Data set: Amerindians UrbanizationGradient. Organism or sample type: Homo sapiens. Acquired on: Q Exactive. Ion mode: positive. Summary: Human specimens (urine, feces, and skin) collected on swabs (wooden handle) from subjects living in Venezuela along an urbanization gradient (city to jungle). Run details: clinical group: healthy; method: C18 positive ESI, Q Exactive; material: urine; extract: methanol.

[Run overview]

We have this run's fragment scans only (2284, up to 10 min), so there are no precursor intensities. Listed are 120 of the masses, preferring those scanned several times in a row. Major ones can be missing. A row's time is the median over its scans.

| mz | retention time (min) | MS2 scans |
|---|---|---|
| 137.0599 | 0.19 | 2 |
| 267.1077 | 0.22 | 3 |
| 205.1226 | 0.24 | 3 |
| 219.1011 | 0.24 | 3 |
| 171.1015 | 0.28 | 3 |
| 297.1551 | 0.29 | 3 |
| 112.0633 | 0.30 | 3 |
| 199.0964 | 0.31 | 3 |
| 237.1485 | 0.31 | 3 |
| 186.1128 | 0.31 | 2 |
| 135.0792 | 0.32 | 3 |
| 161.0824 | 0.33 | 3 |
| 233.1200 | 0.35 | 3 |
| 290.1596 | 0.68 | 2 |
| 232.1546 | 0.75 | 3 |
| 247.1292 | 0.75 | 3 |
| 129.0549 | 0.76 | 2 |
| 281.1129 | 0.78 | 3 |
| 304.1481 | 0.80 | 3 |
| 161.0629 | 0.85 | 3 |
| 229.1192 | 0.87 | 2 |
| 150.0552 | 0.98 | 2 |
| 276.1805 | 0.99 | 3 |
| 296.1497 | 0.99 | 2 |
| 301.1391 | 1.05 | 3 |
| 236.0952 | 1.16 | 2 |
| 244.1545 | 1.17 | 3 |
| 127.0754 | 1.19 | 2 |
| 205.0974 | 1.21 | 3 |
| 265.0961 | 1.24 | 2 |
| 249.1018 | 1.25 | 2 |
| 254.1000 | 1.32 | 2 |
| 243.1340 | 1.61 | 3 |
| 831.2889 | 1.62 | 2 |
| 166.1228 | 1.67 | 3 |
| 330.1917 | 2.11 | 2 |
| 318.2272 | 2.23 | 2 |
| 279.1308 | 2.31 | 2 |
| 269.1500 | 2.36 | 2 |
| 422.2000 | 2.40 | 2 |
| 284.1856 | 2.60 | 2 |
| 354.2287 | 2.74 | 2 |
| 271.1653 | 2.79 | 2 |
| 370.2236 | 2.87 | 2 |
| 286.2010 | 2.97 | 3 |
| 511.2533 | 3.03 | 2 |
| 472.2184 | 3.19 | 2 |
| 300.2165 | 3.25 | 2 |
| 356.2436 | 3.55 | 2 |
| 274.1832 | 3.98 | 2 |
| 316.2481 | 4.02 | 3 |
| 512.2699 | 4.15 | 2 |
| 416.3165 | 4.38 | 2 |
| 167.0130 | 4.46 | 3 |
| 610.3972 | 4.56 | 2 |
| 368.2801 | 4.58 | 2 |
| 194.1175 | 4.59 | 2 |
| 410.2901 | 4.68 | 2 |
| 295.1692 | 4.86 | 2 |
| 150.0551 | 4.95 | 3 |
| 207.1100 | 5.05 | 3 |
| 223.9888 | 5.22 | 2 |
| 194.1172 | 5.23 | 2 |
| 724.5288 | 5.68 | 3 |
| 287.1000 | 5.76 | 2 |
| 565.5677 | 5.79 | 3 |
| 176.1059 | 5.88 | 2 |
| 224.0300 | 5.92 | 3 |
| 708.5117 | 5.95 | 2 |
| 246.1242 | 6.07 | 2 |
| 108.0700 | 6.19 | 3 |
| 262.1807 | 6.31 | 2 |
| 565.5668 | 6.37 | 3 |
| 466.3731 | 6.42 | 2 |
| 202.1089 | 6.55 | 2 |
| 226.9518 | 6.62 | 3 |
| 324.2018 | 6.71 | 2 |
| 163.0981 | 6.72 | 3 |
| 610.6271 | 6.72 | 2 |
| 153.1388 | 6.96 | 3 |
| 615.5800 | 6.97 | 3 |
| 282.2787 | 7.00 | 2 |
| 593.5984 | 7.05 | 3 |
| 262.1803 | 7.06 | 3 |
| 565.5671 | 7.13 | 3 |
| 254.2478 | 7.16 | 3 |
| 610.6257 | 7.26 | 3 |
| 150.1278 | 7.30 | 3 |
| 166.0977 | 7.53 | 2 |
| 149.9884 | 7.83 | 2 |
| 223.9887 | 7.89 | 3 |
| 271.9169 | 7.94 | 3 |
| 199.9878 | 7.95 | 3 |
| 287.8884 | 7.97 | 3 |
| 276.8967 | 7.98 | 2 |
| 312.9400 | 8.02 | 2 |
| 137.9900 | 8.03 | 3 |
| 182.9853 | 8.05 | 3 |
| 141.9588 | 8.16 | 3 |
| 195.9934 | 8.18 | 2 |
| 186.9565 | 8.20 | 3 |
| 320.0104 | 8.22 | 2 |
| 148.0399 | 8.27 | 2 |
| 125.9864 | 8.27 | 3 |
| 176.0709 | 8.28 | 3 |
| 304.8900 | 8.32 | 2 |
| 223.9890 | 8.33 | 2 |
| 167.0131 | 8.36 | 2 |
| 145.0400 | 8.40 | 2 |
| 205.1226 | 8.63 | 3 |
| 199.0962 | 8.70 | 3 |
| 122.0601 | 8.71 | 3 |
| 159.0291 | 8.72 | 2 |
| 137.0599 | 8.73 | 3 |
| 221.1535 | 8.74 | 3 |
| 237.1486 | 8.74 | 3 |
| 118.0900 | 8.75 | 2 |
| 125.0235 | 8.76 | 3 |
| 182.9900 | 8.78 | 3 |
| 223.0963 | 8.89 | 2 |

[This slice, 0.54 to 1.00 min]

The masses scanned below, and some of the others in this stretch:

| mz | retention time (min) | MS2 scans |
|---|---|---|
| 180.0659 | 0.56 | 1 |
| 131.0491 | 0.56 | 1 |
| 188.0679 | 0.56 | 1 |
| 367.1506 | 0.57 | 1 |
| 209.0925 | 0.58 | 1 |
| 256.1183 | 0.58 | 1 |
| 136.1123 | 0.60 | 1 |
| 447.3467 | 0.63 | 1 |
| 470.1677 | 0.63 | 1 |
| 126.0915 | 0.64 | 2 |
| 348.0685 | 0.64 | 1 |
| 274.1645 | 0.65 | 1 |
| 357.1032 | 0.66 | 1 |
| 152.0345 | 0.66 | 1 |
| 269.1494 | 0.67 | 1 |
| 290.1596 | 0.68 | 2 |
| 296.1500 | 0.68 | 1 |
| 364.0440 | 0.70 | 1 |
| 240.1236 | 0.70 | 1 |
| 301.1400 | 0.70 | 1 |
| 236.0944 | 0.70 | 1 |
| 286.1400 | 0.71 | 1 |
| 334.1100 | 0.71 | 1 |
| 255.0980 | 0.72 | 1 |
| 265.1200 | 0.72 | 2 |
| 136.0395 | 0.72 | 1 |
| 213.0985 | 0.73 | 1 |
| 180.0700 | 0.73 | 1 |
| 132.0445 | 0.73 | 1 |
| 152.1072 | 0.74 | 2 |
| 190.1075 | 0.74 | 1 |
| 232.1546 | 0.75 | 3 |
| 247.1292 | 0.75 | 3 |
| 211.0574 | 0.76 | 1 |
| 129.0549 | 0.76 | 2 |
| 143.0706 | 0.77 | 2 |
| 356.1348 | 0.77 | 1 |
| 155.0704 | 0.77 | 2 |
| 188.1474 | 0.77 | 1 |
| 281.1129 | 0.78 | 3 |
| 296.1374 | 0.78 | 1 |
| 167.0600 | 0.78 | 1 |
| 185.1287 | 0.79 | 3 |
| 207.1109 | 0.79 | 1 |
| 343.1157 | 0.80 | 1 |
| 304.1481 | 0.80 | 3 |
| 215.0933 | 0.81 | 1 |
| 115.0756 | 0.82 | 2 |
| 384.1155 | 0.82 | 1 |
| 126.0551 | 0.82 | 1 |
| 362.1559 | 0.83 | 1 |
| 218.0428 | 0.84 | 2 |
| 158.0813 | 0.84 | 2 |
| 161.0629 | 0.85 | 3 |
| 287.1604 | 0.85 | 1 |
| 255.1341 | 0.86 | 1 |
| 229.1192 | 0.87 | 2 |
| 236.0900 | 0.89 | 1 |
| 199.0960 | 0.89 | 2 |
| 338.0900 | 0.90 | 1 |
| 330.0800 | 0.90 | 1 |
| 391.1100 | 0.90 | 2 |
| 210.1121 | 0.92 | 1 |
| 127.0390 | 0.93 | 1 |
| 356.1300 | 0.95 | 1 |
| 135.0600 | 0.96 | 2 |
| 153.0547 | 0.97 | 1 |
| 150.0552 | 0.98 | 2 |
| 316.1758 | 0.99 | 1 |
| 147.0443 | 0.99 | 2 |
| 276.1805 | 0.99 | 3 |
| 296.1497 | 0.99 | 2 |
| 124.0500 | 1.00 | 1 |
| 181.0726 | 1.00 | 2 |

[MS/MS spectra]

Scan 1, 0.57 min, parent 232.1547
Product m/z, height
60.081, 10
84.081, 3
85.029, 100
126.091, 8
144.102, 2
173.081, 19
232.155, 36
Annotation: CAR 4:0, C11H21NO4, [M+H]+; acylcarnitine by its class-specific fragments. The spectrum gives chain length, not branching or attachment site.
Assigned peaks:
- 60.081: C3H10N+
- 85.029: C4H5O2+
- 126.091: C7H12NO+
- 173.081: C8H13O4+ (C3H9N lost)
- 232.155: precursor

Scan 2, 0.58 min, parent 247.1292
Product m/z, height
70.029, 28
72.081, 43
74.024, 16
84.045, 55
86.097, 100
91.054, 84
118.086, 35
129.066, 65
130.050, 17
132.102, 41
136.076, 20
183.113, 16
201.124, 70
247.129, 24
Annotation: C10H19N2O5+; most likely C10H18N2O5 as [M+H]+. No structure assigned. Confidence 0.99.
Possible structures for C10H18N2O5 [M+H]+ (probability):
- Asp-Ile, CCC(C)C(NC(=O)C(N)CC(=O)O)C(=O)O (0.07)
- beta-Asp-Ile, CCC(C)C(NC(=O)CC(N)C(=O)O)C(=O)O (0.03)
- beta-Aspartylleucine, CC(C)CC(NC(=O)CC(N)C(=O)O)C(=O)O (0.03)
- something else (0.87)
Assigned peaks:
- 70.029: C3H4NO+
- 72.081: C4H10N+
- 74.024: C2H4NO2+
- 84.045: C4H6NO+
- 86.097: C5H12N+
- 91.054: C7H7+
- 118.086: C5H12NO2+
- 129.066: C5H9N2O2+
- 130.050: C5H8NO3+
- 132.102: C6H14NO2+
- 136.076: C8H10NO+
- 183.113: C9H15N2O2+ (CH2O2 + H2O lost)
- 201.124: C9H17N2O3+ (CH2O2 lost)
- 247.129: precursor

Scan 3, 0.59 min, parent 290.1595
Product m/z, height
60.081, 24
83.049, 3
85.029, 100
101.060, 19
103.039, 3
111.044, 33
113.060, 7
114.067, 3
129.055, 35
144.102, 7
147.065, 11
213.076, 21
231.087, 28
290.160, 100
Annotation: CAR 6:1;O2, C13H23NO6, [M+H]+ (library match). The places of the oxygens and of any double bond are not determined.
Assigned peaks:
- 60.081: C3H10N+
- 83.049: C5H7O+
- 85.029: C4H5O2+
- 101.060: C5H9O2+
- 103.039: C4H7O3+
- 111.044: C6H7O2+
- 129.055: C6H9O3+
- 144.102: C7H14NO2+
- 213.076: C10H13O5+
- 231.087: C10H15O6+ (C3H9N lost)
- 290.160: precursor

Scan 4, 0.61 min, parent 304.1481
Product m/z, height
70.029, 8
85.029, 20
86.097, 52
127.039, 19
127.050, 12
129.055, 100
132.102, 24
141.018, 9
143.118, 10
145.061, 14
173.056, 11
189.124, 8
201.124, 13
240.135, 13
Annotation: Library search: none. No formula scored well. Small ions: 143.118 C7H15N2O+, 132.102 C6H14NO2+, 86.097 C5H12N+, 85.029 C4H5O2+, 70.029 C3H4NO+.

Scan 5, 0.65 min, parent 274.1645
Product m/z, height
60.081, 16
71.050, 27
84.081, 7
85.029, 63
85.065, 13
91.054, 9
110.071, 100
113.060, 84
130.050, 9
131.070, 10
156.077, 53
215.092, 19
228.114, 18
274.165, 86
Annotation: Fragments are those of a acylcarnitine. Mass fits CAR 6:1;O, C13H23NO5, as [M+H]+. Only the carbons, unsaturation and extra oxygens of the chain are known.
Assigned peaks:
- 60.081: C3H10N+
- 71.050: C4H7O+
- 84.081: C5H10N+
- 85.029: C4H5O2+
- 85.065: C5H9O+
- 91.054: C7H7+
- 113.060: C6H9O2+
- 130.050: C5H8NO3+
- 131.070: C6H11O3+
- 215.092: C10H15O5+ (C3H9N lost)
- 274.165: precursor

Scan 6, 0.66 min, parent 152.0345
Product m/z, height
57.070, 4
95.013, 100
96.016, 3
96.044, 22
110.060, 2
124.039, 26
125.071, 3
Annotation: Composition C7H6NO3+; not identified further. Confidence 1.00.
Assigned peaks:
- 95.013: C5H3O2+ (C2H3NO lost)
- 96.044: C5H6NO+ (C2O2 lost)
- 124.039: C6H6NO2+ (CO lost)

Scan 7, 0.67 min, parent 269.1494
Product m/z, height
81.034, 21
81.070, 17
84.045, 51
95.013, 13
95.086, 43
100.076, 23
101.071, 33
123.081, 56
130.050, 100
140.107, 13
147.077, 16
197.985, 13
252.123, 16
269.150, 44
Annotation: Level 3: related to the [M+H]+ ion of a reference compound, CCCCC=CC(=O)NC(CCC(N)=O)C(=O)O, with +C (+12.0000 Da). Ion C13H21N2O4+, neutral C13H20N2O4. The formula is firmer than the structure.
Assigned peaks:
- 81.070: C6H9+
- 84.045: C4H6NO+
- 95.086: C7H11+
- 101.071: C4H9N2O+
- 123.081: C8H11O+
- 130.050: C5H8NO3+
- 140.107: C8H14NO+
- 147.077: C5H11N2O3+
- 252.123: C13H18NO4+ (NH3 lost)
- 269.150: precursor

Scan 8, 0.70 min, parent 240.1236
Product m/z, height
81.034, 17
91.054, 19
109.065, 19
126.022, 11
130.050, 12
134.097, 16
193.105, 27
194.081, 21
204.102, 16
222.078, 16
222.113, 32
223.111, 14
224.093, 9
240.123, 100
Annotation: Composition C12H18NO4+; not identified further. Confidence 0.93.
Possible structures for C12H17NO4 [M+H]+ (probability):
- CC12C(=O)N(CCO)C(=O)C1(C)C1CCC2O1 (0.14)
- CC12C(=O)N(CCCO)C(=O)C1C1CCC2O1 (0.07)
- something else (0.79)
Assigned peaks:
- 81.034: C5H5O+
- 91.054: C7H7+
- 109.065: C7H9O+
- 130.050: C5H8NO3+
- 134.097: C9H12N+
- 194.081: C10H12NO3+ (C2H6O lost)
- 204.102: C12H14NO2+ (2 H2O lost)
- 222.113: C12H16NO3+ (H2O lost)
- 224.093: C11H14NO4+ (CH4 lost)
- 240.123: precursor

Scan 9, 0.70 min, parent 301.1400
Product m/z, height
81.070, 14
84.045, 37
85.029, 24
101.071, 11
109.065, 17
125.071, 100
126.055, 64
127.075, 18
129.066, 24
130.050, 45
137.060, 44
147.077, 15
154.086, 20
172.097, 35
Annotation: C13H21N2O6+; most likely C13H20N2O6 as [M+H]+. No structure assigned. Confidence 0.91.
Assigned peaks:
- 81.070: C6H9+
- 84.045: C4H6NO+
- 85.029: C4H5O2+
- 101.071: C4H9N2O+
- 109.065: C7H9O+
- 125.071: C6H9N2O+
- 126.055: C6H8NO2+
- 129.066: C5H9N2O2+
- 130.050: C5H8NO3+
- 137.060: C8H9O2+
- 147.077: C5H11N2O3+
- 154.086: C8H12NO2+
- 172.097: C8H14NO3+

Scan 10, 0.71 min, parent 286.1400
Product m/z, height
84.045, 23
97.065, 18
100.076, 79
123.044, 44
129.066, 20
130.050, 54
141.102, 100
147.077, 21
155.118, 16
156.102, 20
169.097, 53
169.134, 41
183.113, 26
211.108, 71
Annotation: C12H20N3O5+; most likely C12H19N3O5 as [M+H]+. No structure assigned. Confidence 0.80.
Assigned peaks:
- 84.045: C4H6NO+
- 97.065: C6H9O+
- 100.076: C5H10NO+
- 123.044: C7H7O2+
- 129.066: C5H9N2O2+
- 130.050: C5H8NO3+
- 141.102: C7H13N2O+
- 147.077: C5H11N2O3+
- 155.118: C8H15N2O+
- 156.102: C8H14NO2+
- 169.097: C8H13N2O2+
- 169.134: C9H17N2O+
- 183.113: C9H15N2O2+
- 211.108: C10H15N2O3+ (C2H5NO2 lost)

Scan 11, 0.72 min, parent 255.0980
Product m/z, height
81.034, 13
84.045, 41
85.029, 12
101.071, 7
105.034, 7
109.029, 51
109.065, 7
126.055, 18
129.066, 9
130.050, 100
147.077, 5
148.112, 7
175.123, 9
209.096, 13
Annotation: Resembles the [M+H]+ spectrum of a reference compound (CC=CC=CC(=O)NC(CCC(N)=O)C(=O)O, m/z 241.1183); the precursor differs by +O -H2. Ion C11H15N2O5+, neutral C11H14N2O5. Likely change: CH2 oxidized to a carbonyl. The formula is firmer than the structure.
Assigned peaks:
- 81.034: C5H5O+
- 84.045: C4H6NO+
- 85.029: C4H5O2+
- 101.071: C4H9N2O+
- 105.034: C7H5O+
- 109.029: C6H5O2+
- 109.065: C7H9O+
- 126.055: C6H8NO2+
- 129.066: C5H9N2O2+
- 130.050: C5H8NO3+
- 147.077: C5H11N2O3+

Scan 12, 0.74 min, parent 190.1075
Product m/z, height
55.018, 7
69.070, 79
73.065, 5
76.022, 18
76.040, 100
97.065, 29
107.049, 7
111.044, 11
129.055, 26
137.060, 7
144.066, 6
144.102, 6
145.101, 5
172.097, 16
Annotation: Composition C8H16NO4+; not identified further. Confidence 1.00. Likely class: Carboxylic acids and derivatives.
Assigned peaks:
- 55.018: C3H3O+
- 69.070: C5H9+
- 73.065: C4H9O+
- 76.040: C2H6NO2+
- 97.065: C6H9O+ (C2H7NO3 lost)
- 107.049: C7H7O+
- 111.044: C6H7O2+
- 129.055: C6H9O3+ (C2H7NO lost)
- 137.060: C8H9O2+ (2 H2O + NH3 lost)
- 144.066: C6H10NO3+ (C2H6O lost)
- 144.102: C7H14NO2+ (CH2O2 lost)
- 172.097: C8H14NO3+ (H2O lost)

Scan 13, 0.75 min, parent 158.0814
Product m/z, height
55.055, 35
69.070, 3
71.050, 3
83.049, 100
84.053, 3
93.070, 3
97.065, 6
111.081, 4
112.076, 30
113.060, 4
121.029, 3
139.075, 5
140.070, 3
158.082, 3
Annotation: C7H12NO3+; most likely C7H11NO3 as [M+H]+. No structure assigned. Confidence 0.87.
Assigned peaks:
- 55.055: C4H7+
- 83.049: C5H7O+ (C2H5NO2 lost)
- 97.065: C6H9O+ (CH3NO2 lost)
- 112.076: C6H10NO+ (CH2O2 lost)
- 158.082: precursor

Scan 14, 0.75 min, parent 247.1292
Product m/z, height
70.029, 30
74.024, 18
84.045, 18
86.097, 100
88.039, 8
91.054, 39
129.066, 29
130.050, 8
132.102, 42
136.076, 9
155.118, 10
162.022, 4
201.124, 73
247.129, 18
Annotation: C10H19N2O5+; most likely C10H18N2O5 as [M+H]+. No structure assigned. Confidence 1.00.
Possible structures for C10H18N2O5 [M+H]+ (probability):
- Asp-Ile, CCC(C)C(NC(=O)C(N)CC(=O)O)C(=O)O (0.07)
- beta-Asp-Ile, CCC(C)C(NC(=O)CC(N)C(=O)O)C(=O)O (0.03)
- beta-Aspartylleucine, CC(C)CC(NC(=O)CC(N)C(=O)O)C(=O)O (0.03)
- something else (0.87)
Assigned peaks:
- 70.029: C3H4NO+
- 74.024: C2H4NO2+
- 84.045: C4H6NO+
- 86.097: C5H12N+
- 88.039: C3H6NO2+
- 91.054: C7H7+
- 129.066: C5H9N2O2+
- 130.050: C5H8NO3+
- 132.102: C6H14NO2+
- 136.076: C8H10NO+
- 155.118: C8H15N2O+ (C2H4O4 lost)
- 201.124: C9H17N2O3+ (CH2O2 lost)
- 247.129: precursor

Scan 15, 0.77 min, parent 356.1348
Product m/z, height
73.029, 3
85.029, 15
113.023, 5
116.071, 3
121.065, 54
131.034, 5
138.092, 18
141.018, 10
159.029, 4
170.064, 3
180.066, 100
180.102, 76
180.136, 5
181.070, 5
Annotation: C16H22NO8+; most likely C16H21NO8 as [M+H]+. No structure assigned. Confidence 0.95.
Possible structures for C16H21NO8 [M+H]+ (probability):
- CC(=O)NCCc1ccc(OC2OC(C(=O)O)C(O)C(O)C2O)cc1 (in silico) (0.21)
- something else (0.79)
Assigned peaks:
- 85.029: C4H5O2+
- 113.023: C5H5O3+
- 121.065: C8H9O+
- 131.034: C5H7O4+
- 138.092: C8H12NO+
- 141.018: C6H5O4+
- 180.066: C9H10NO3+
- 180.102: C10H14NO2+

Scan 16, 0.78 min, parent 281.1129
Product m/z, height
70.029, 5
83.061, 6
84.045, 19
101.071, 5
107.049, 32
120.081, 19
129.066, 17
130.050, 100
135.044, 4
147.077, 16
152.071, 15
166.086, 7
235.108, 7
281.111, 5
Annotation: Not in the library, but it fragments like FA 9:4 amide of glutamine offset by +1.9793 = +O -CH2. So [M+H]+ of C13H16N2O5. The scaffold is a hypothesis.
Assigned peaks:
- 83.061: C4H7N2+
- 84.045: C4H6NO+
- 101.071: C4H9N2O+
- 107.049: C7H7O+
- 120.081: C8H10N+
- 129.066: C5H9N2O2+
- 130.050: C5H8NO3+
- 135.044: C8H7O2+
- 147.077: C5H11N2O3+
- 152.071: C8H10NO2+
- 235.108: C12H15N2O3+ (CH2O2 lost)
- 281.111: precursor

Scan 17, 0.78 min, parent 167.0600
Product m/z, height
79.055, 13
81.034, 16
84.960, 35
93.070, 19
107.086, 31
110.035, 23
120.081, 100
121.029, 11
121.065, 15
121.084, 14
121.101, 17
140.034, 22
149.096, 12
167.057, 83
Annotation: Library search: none. No formula scored well.

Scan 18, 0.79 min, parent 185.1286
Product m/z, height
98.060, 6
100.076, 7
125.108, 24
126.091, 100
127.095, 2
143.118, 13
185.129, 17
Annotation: Composition C9H17N2O2+; not identified further. Confidence 1.00.
Assigned peaks:
- 98.060: C5H8NO+ (C4H9NO lost)
- 100.076: C5H10NO+ (C4H7NO lost)
- 125.108: C7H13N2+ (C2H4O2 lost)
- 126.091: C7H12NO+ (C2H5NO lost)
- 143.118: C7H15N2O+ (C2H2O lost)
- 185.129: precursor

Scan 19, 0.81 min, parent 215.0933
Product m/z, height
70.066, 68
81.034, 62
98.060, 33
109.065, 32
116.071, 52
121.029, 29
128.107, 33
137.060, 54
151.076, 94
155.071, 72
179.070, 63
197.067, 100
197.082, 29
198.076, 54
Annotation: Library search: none. No formula scored well. Neutral losses: H2O to 197.082. Small ions: 155.071 C8H11O3+, 128.107 C7H14NO+, 109.065 C7H9O+, 98.060 C5H8NO+, 81.034 C5H5O+, 70.066 C4H8N+.

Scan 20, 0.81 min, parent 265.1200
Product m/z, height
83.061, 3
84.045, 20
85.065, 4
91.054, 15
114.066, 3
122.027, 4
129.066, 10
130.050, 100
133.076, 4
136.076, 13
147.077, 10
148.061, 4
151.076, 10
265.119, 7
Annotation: Putatively Phenylacetylglutamine (C13H16N2O4, [M+H]+): NC(=O)CCC(NC(=O)Cc1ccccc1)C(=O)O No standard was run, so an isomer is possible.
Assigned peaks:
- 83.061: C4H7N2+
- 84.045: C4H6NO+
- 91.054: C7H7+ benzyl/tropylium
- 129.066: C5H9N2O2+
- 130.050: C5H8NO3+ from *C(CCC(N)=O)C(=O)O
- 136.076: C8H10NO+ from *NC(=O)Cc1ccccc1
- 147.077: C5H11N2O3+ from *NC(CCC(N)=O)C(=O)O
- 265.119: precursor

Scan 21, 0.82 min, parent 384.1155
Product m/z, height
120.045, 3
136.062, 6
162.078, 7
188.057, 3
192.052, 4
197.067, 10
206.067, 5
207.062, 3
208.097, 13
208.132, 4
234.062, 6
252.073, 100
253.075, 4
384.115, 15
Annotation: [M+H]+ of C14H17N5O8. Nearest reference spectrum S-N6-succinyladenosine, O=C(O)CC(Nc1ncnc2c1ncn2C1OC(CO)C(O)C1O)C(=O)O; the fit is partial, so an isomer is as likely.
Assigned peaks:
- 136.062: C5H6N5+
- 162.078: C7H8N5+
- 188.057: C8H6N5O+
- 192.052: C7H6N5O2+
- 234.062: C9H8N5O3+
- 252.073: C9H10N5O4+
- 384.115: precursor

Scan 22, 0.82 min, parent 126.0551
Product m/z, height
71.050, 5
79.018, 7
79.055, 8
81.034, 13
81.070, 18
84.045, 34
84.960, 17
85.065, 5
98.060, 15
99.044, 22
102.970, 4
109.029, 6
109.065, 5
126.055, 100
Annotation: Composition C6H8NO2+; not identified further. Confidence 0.97.
Assigned peaks:
- 71.050: C4H7O+ (C2HNO lost)
- 79.018: C5H3O+ (CH5NO lost)
- 81.034: C5H5O+ (CH3NO lost)
- 84.045: C4H6NO+ (C2H2O lost)
- 98.060: C5H8NO+ (CO lost)
- 99.044: C5H7O2+ (HCN lost)
- 109.029: C6H5O2+ (NH3 lost)
- 126.055: precursor

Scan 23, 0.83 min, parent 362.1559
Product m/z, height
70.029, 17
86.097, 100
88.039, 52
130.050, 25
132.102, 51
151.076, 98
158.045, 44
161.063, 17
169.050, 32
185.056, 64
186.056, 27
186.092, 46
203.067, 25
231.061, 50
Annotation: C14H24N3O8+; most likely C14H23N3O8 as [M+H]+. No structure assigned. Confidence 0.97.
Possible structures for C14H23N3O8 [M+H]+ (probability):
- Asp-Asp-Ile, CCC(C)C(NC(=O)C(CC(=O)O)NC(=O)C(N)CC(=O)O)C(=O)O (0.13)
- Asp-Asp-Leu, CC(C)CC(NC(=O)C(CC(=O)O)NC(=O)C(N)CC(=O)O)C(=O)O (0.11)
- something else (0.76)
Assigned peaks:
- 70.029: C3H4NO+
- 86.097: C5H12N+
- 88.039: C3H6NO2+
- 130.050: C5H8NO3+
- 132.102: C6H14NO2+
- 151.076: C9H11O2+
- 158.045: C6H8NO4+
- 169.050: C8H9O4+
- 185.056: C7H9N2O4+
- 186.092: C12H12NO+
- 203.067: C7H11N2O5+
- 231.061: C8H11N2O6+

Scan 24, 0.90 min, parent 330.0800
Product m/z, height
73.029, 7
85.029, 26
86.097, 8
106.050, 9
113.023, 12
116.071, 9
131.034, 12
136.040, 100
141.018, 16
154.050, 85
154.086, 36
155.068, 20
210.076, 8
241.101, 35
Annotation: C13H16NO9+; most likely C13H15NO9 as [M+H]+. No structure assigned. Confidence 0.93.
Assigned peaks:
- 73.029: C3H5O2+
- 85.029: C4H5O2+
- 86.097: C5H12N+
- 106.050: C3H8NO3+
- 113.023: C5H5O3+
- 116.071: C5H10NO2+
- 131.034: C5H7O4+
- 136.040: C7H6NO2+
- 141.018: C6H5O4+
- 154.050: C7H8NO3+
- 154.086: C8H12NO2+
- 210.076: C10H12NO4+

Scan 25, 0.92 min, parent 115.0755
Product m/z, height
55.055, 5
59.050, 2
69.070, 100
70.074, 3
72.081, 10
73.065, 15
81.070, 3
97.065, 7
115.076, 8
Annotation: C6H11O2+; most likely C6H10O2 as [M+H]+. No structure assigned. Confidence 0.96.
Assigned peaks:
- 55.055: C4H7+ (C2H4O2 lost)
- 69.070: C5H9+ (CH2O2 lost)
- 73.065: C4H9O+ (C2H2O lost)
- 97.065: C6H9O+ (H2O lost)
- 115.076: precursor

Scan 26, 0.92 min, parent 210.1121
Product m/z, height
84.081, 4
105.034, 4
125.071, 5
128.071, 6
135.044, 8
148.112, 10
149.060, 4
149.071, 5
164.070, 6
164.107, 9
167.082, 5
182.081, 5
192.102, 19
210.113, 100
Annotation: Composition C11H16NO3+; not identified further. Confidence 0.99.
Assigned peaks:
- 84.081: C5H10N+
- 105.034: C7H5O+
- 128.071: C6H10NO2+ (C5H6O lost)
- 135.044: C8H7O2+ (C3H9NO lost)
- 148.112: C10H14N+ (CH2O3 lost)
- 149.060: C9H9O2+ (C2H7NO lost)
- 164.070: C9H10NO2+ (C2H6O lost)
- 164.107: C10H14NO+ (CH2O2 lost)
- 182.081: C9H12NO3+ (C2H4 lost)
- 192.102: C11H14NO2+ (H2O lost)
- 210.113: precursor

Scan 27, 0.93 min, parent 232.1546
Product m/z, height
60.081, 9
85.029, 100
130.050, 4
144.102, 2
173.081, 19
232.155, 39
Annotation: Composition C11H22NO4+; not identified further. Confidence 1.00. Likely class: Fatty Acyls.
Assigned peaks:
- 60.081: C3H10N+
- 85.029: C4H5O2+
- 130.050: C5H8NO3+
- 173.081: C8H13O4+ (C3H9N lost)
- 232.155: precursor

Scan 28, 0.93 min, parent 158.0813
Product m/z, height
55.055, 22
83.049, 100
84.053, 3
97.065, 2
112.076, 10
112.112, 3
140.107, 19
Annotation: C7H12NO3+; most likely C7H11NO3 as [M+H]+. No structure assigned. Confidence 0.92.
Possible structures for C7H11NO3 [M+H]+ (probability):
- Tiglylglycine, CC=C(C)C(=O)NCC(=O)O (0.18)
- CC(C)=CC(=O)NCC(=O)O (0.07)
- something else (0.75)
Assigned peaks:
- 55.055: C4H7+
- 83.049: C5H7O+ (C2H5NO2 lost)
- 112.076: C6H10NO+ (CH2O2 lost)

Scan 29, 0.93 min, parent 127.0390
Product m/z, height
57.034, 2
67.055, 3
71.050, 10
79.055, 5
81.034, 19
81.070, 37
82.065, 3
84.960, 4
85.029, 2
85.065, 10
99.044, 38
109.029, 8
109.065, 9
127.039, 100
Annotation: Composition C6H7O3+; not identified further. Confidence 1.00.
Assigned peaks:
- 57.034: C3H5O+ (C3H2O2 lost)
- 71.050: C4H7O+ (C2O2 lost)
- 81.034: C5H5O+ (CH2O2 lost)
- 85.029: C4H5O2+ (C2H2O lost)
- 99.044: C5H7O2+ (CO lost)
- 109.029: C6H5O2+ (H2O lost)
- 127.039: precursor

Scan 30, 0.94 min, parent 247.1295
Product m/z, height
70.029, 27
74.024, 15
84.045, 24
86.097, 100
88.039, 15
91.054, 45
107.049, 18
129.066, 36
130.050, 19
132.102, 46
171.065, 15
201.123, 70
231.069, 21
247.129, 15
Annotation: C10H19N2O5+; most likely C10H18N2O5 as [M+H]+. No structure assigned. Confidence 0.99.
Possible structures for C10H18N2O5 [M+H]+ (probability):
- Asp-Ile, CCC(C)C(NC(=O)C(N)CC(=O)O)C(=O)O (0.07)
- beta-Asp-Ile, CCC(C)C(NC(=O)CC(N)C(=O)O)C(=O)O (0.03)
- beta-Aspartylleucine, CC(C)CC(NC(=O)CC(N)C(=O)O)C(=O)O (0.03)
- something else (0.87)
Assigned peaks:
- 70.029: C3H4NO+
- 74.024: C2H4NO2+
- 84.045: C4H6NO+
- 86.097: C5H12N+
- 88.039: C3H6NO2+
- 91.054: C7H7+
- 107.049: C7H7O+
- 129.066: C5H9N2O2+
- 130.050: C5H8NO3+
- 132.102: C6H14NO2+
- 171.065: C8H11O4+ (C2H8N2O lost)
- 201.123: C9H17N2O3+ (CH2O2 lost)
- 247.129: precursor

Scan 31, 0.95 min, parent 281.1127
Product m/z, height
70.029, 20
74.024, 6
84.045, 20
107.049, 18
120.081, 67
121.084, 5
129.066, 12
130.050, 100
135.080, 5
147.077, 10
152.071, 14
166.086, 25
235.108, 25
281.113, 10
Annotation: C13H17N2O5+; most likely C13H16N2O5 as [M+H]+. No structure assigned. Confidence 0.98.
Possible structures for C13H16N2O5 [M+H]+ (probability):
- 3-hydroxyphenylacetoylglutamine, NC(=O)CCC(NC(=O)Cc1cccc(O)c1)C(=O)O (0.10)
- NC(=O)CCC(NC(=O)Cc1ccc(O)cc1)C(=O)O (in silico) (0.06)
- something else (0.84)
Assigned peaks:
- 70.029: C3H4NO+
- 74.024: C2H4NO2+
- 84.045: C4H6NO+
- 107.049: C7H7O+
- 120.081: C8H10N+
- 129.066: C5H9N2O2+
- 130.050: C5H8NO3+
- 135.080: C9H11O+
- 147.077: C5H11N2O3+
- 152.071: C8H10NO2+
- 166.086: C9H12NO2+
- 235.108: C12H15N2O3+ (CH2O2 lost)
- 281.113: precursor

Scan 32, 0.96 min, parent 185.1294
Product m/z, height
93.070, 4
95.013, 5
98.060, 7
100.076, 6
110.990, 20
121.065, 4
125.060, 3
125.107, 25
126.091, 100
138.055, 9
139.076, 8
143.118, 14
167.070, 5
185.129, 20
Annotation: C9H17N2O2+; most likely C9H16N2O2 as [M+H]+. No structure assigned. Confidence 0.90.
Assigned peaks:
- 93.070: C7H9+ (C2H8N2O2 lost)
- 95.013: C5H3O2+
- 98.060: C5H8NO+ (C4H9NO lost)
- 100.076: C5H10NO+ (C4H7NO lost)
- 121.065: C8H9O+
- 125.107: C7H13N2+ (C2H4O2 lost)
- 126.091: C7H12NO+ (C2H5NO lost)
- 139.076: C8H11O2+ (CH6N2 lost)
- 143.118: C7H15N2O+ (C2H2O lost)
- 185.129: precursor

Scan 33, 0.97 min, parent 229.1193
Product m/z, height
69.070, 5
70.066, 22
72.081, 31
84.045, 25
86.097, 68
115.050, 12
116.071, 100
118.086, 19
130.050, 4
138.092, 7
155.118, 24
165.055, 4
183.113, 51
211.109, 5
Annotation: C10H17N2O4+; most likely C10H16N2O4 as [M+H]+. No structure assigned. Confidence 0.89.
Possible structures for C10H16N2O4 [M+H]+ (probability):
- Pyroglutamylvaline, CC(C)C(NC(=O)C1CCC(=O)N1)C(=O)O (0.24)
- Hydroxyprolyl-Proline, O=C(O)C1CCCN1C(=O)C1CC(O)CN1 (0.03)
- CC(C)C(N)C(=O)N1C(=O)CCC1C(=O)O (0.03)
- something else (0.70)
Assigned peaks:
- 69.070: C5H9+
- 70.066: C4H8N+
- 72.081: C4H10N+
- 84.045: C4H6NO+
- 86.097: C5H12N+
- 115.050: C4H7N2O2+
- 116.071: C5H10NO2+
- 118.086: C5H12NO2+
- 138.092: C8H12NO+ (C2H5NO3 lost)
- 155.118: C8H15N2O+ (C2H2O3 lost)
- 165.055: C9H9O3+
- 183.113: C9H15N2O2+ (CH2O2 lost)

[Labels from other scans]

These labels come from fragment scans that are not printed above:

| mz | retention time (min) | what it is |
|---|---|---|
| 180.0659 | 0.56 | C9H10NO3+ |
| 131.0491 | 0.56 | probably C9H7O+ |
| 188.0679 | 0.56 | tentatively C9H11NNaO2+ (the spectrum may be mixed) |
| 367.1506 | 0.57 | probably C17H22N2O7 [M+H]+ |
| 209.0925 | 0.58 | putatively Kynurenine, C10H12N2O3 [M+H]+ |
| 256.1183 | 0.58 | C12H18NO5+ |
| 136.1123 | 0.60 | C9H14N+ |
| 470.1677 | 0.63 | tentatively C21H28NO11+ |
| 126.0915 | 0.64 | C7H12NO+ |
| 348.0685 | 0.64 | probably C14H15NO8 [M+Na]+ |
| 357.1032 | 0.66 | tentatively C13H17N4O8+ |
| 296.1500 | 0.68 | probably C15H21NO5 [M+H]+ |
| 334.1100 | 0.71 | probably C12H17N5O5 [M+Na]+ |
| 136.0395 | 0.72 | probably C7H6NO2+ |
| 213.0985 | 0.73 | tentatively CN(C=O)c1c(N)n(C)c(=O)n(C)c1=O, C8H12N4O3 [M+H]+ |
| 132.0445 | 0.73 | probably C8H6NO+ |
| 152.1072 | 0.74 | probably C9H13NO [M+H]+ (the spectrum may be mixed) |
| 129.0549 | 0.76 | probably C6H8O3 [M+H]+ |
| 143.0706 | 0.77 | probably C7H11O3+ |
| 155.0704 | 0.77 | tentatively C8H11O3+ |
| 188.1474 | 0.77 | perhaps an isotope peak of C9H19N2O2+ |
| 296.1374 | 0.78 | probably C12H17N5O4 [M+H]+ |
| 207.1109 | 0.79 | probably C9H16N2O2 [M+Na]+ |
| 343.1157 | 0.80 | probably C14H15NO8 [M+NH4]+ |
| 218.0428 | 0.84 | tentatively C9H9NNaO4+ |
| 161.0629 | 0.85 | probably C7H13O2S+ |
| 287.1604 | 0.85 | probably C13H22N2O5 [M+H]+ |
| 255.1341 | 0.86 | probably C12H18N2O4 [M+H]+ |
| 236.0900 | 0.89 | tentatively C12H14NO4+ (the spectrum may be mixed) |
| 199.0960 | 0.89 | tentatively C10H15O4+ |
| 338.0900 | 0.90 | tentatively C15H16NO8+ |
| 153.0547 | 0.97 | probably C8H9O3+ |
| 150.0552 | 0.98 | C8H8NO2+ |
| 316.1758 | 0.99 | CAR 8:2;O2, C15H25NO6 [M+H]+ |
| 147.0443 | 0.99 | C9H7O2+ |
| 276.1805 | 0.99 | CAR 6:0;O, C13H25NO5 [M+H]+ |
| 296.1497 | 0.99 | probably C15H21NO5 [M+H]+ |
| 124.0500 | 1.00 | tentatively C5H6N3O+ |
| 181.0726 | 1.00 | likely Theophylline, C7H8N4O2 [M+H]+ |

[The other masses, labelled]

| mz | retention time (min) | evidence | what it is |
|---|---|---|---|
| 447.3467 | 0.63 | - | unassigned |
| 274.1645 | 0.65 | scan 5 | CAR 6:1;O, C13H23NO5 [M+H]+ |
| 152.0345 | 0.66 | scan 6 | C7H6NO3+ |
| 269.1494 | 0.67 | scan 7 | probably C13H20N2O4 [M+H]+ |
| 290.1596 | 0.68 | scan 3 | putatively CAR 6:1;O2, C13H23NO6 [M+H]+ |
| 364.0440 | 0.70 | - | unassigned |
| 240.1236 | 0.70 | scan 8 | C12H18NO4+ |
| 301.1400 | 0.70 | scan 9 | probably C13H20N2O6 [M+H]+ |
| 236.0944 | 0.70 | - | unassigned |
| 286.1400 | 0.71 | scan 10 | probably C12H19N3O5 [M+H]+ |
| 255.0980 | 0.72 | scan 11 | probably C11H14N2O5 [M+H]+ |
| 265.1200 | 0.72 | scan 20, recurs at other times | putatively Phenylacetylglutamine, C13H16N2O4 [M+H]+ (perhaps background, or a peak's tail) |
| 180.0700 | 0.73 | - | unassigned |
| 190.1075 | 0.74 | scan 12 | C8H16NO4+ |
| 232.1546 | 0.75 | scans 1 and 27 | CAR 4:0, C11H21NO4 [M+H]+ |
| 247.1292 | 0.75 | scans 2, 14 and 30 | probably C10H18N2O5 [M+H]+ |
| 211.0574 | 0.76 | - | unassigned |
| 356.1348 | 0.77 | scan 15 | probably C16H21NO8 [M+H]+ |
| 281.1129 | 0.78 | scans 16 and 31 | probably C13H16N2O5 [M+H]+ |
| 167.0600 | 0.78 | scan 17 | unassigned |
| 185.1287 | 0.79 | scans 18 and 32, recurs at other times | probably C9H16N2O2 [M+H]+ (perhaps background, or a peak's tail) |
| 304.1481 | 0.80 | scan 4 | unassigned |
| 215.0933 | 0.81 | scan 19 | unassigned |
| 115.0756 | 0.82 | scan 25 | probably C6H10O2 [M+H]+ |
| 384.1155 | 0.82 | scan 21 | tentatively S-N6-succinyladenosine or an isomer, C14H17N5O8 [M+H]+ |
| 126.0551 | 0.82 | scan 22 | C6H8NO2+ |
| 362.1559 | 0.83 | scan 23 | probably C14H23N3O8 [M+H]+ |
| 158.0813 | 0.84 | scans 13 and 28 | probably C7H11NO3 [M+H]+ |
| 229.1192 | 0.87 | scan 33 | probably C10H16N2O4 [M+H]+ |
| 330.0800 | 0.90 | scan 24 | probably C13H15NO9 [M+H]+ |
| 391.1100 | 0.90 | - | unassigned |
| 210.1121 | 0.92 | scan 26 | C11H16NO3+ |
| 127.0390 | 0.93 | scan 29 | C6H7O3+ |
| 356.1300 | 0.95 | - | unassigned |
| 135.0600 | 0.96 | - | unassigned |